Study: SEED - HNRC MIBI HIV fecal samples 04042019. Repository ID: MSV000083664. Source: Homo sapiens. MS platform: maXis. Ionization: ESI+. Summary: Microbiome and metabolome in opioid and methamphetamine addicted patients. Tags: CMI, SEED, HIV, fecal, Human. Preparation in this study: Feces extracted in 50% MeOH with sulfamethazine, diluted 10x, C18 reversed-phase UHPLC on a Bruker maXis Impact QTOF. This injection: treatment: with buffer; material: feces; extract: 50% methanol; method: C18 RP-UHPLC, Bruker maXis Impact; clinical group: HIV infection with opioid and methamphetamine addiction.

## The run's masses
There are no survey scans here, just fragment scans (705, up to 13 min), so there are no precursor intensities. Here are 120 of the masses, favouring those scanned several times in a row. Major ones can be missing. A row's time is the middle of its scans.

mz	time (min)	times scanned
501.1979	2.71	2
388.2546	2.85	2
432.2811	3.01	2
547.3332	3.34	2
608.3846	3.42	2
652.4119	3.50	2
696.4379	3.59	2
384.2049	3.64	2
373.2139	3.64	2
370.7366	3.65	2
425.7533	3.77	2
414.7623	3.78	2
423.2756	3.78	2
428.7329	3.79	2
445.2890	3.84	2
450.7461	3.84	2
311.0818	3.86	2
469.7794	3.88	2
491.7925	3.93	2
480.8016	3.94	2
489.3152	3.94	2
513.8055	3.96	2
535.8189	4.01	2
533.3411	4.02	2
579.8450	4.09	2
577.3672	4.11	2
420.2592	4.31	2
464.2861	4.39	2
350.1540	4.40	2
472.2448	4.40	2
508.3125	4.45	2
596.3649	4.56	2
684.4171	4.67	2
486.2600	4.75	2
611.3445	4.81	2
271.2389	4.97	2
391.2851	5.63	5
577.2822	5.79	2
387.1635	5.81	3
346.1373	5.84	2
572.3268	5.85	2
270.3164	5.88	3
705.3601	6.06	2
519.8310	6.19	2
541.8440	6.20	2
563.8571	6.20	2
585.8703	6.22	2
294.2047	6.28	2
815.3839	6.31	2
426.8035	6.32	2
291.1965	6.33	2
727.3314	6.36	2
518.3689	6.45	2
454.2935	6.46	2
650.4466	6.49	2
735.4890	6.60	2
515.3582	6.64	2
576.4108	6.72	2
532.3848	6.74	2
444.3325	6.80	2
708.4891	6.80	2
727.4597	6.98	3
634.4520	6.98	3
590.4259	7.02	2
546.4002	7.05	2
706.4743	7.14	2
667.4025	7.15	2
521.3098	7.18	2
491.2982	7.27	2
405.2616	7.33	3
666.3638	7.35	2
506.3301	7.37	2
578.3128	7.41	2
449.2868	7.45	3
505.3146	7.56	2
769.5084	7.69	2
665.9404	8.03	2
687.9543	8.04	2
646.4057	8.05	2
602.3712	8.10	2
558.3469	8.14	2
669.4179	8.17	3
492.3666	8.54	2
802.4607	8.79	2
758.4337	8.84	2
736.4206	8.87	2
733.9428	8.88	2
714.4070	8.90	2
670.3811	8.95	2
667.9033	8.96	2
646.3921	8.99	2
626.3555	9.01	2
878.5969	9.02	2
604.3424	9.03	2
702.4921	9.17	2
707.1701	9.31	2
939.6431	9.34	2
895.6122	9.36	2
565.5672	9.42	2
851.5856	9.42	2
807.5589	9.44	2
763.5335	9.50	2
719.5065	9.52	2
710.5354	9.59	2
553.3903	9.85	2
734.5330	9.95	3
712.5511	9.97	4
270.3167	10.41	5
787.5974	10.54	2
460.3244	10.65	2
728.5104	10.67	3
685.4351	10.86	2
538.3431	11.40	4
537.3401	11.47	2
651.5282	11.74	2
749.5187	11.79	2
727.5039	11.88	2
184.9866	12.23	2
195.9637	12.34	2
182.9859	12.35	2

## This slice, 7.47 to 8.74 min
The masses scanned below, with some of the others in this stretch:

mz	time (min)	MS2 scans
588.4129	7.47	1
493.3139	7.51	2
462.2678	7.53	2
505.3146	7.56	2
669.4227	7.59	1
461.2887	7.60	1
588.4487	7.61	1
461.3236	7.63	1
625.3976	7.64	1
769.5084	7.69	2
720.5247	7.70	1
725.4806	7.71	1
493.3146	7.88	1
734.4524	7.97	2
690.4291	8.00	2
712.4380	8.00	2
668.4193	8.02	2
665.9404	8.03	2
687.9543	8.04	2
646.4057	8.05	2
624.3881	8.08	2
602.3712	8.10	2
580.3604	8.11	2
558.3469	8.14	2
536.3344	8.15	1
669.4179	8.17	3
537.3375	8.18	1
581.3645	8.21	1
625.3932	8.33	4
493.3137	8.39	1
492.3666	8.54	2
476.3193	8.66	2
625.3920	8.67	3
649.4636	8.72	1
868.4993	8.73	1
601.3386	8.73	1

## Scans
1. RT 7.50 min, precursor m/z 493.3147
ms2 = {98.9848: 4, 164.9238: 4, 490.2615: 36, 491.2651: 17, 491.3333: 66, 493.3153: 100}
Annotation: Tentative composition C26H46NaO7+. Another ion of the same compound would help confirm this.

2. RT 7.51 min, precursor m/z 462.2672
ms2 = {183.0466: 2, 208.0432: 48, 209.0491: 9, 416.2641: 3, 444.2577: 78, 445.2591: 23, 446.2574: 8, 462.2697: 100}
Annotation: Neutral losses: H2O to 444.2577. Ranked ion formulas (unconfirmed): C26H40NO4S+, score 0.58. If right, neutral C26H39NO4S, [M+H]+. Assuming C26H40NO4S+: fragments: 444.2577 C26H38NO3S+, 208.0432 C10H10NO2S+.

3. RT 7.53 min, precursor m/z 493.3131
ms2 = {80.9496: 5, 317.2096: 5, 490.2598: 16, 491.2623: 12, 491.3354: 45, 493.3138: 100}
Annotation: Tentative composition C26H46NaO7+. Another ion of the same compound would help confirm this.

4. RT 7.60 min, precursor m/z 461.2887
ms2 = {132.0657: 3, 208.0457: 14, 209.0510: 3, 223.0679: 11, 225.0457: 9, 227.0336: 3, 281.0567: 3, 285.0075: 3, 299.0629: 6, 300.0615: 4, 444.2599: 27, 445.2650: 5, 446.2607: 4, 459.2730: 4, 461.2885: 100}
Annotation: Likely siloxane background ion. A better scan would help confirm this.

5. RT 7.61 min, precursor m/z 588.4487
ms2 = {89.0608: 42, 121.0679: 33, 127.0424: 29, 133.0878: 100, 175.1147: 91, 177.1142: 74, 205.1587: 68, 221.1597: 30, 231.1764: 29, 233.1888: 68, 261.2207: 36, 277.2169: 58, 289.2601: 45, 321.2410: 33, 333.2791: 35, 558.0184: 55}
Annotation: Tentative composition C32H62NO8+. A better scan would help confirm this.

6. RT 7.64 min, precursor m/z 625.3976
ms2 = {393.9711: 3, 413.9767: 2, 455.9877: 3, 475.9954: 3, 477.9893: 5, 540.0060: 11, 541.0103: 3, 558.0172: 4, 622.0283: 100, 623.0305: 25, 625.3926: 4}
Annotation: Tentative composition C34H57O10+. The call may need more than this one scan. Some main peaks are unassigned, so the spectrum may be mixed.

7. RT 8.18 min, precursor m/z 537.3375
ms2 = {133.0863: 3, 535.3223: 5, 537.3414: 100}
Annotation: Likely siloxane background ion. A better scan would help confirm this.

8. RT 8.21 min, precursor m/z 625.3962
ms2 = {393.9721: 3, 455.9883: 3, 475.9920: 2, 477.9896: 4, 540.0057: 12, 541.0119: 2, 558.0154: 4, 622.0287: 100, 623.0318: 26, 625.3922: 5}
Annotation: Tentative composition C34H57O10+. The call may need more than this one scan. Some main peaks are unassigned, so the spectrum may be mixed.

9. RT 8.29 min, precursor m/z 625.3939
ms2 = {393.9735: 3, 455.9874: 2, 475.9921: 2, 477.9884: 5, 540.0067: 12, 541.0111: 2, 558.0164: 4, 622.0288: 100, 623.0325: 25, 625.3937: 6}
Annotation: Composition C32H58NaO10+; not identified further. Another ion of the same compound would help confirm this. Some main peaks are unassigned, so the spectrum may be mixed.

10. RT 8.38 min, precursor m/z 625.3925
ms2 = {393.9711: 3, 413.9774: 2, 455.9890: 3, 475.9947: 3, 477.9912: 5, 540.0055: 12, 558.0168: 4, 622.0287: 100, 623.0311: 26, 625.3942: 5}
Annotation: Tentative composition C32H58NaO10+. Another ion of the same compound would help confirm this. Some main peaks are unassigned, so the spectrum may be mixed.

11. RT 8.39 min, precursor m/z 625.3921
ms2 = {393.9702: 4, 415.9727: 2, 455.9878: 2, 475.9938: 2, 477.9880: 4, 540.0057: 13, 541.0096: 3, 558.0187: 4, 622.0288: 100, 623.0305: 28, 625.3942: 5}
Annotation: Tentative composition C32H58NaO10+. Another ion of the same compound would help confirm this. Some main peaks are unassigned, so the spectrum may be mixed.

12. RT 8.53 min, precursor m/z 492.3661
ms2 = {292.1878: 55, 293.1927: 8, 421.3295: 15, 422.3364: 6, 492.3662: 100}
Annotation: Composition C27H51NNaO5+; not identified further. Another ion of the same compound would help confirm this.

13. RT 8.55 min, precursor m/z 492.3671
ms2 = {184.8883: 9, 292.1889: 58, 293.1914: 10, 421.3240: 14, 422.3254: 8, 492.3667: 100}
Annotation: Ion C27H51NNaO5+, likely [M+Na]+ of C27H51NO5; structure open. Likely class: Carboxylic acids and derivatives.
Annotated peaks: 292.1889 C15H27NNaO3+; 422.3254 C23H45NNaO4+ (loss of C4H6O); 492.3667 precursor

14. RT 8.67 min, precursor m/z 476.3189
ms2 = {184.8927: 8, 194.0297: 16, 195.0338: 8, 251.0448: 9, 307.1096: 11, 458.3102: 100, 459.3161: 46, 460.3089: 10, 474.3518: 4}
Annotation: Tentative composition C28H46NO3S+.
Annotated peaks: 458.3102 C28H44NO2S+ (loss of H2O)

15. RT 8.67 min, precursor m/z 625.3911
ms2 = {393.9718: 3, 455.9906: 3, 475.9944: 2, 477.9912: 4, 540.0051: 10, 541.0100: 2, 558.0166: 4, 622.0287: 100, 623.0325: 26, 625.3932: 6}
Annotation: Tentative composition C32H58NaO10+. Another ion of the same compound would help confirm this. Some main peaks are unassigned, so the spectrum may be mixed.

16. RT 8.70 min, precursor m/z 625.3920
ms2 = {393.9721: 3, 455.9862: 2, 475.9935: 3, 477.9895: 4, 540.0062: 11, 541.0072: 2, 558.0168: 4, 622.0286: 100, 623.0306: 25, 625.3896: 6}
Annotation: Tentative composition C32H58NaO10+. Another ion of the same compound would help confirm this. Some main peaks are unassigned, so the spectrum may be mixed.

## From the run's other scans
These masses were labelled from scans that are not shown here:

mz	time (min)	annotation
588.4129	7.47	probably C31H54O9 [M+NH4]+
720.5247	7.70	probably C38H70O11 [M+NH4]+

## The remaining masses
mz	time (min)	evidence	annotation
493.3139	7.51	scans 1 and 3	tentatively C26H46NaO7+
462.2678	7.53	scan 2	unassigned
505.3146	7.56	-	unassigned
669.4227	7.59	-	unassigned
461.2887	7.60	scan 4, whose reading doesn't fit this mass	unassigned
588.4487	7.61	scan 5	tentatively C32H62NO8+
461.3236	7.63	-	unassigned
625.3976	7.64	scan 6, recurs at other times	tentatively C34H57O10+ (the spectrum may be mixed) (perhaps background, or a peak's tail)
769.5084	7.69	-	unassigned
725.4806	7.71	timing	probably [M+Na]+ of the molecule that gives 720.5247 (C38H70O11)
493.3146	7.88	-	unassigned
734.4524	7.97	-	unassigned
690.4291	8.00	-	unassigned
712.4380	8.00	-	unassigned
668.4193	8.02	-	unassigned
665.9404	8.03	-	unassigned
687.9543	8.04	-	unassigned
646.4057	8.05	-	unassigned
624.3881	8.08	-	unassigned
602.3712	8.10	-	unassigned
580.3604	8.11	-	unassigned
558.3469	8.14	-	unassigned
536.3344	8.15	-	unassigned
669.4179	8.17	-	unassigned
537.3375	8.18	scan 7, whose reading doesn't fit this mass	unassigned
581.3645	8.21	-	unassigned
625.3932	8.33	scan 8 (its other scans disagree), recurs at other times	tentatively C34H57O10+ (the spectrum may be mixed) (perhaps background, or a peak's tail)
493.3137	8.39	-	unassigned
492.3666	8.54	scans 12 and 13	probably C27H51NO5 [M+Na]+
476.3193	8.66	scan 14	tentatively C28H46NO3S+
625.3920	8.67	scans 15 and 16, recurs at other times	tentatively C32H58NaO10+ (the spectrum may be mixed) (perhaps background, or a peak's tail)
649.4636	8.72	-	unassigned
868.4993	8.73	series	probably an ethoxylated polymer, one of a series 44.026 Da apart in neutral mass
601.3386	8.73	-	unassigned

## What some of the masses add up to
- At 7.70 min, 2 masses probably come from one molecule, C38H70O11: 720.5247 [M+NH4]+ and 725.4806 [M+Na]+.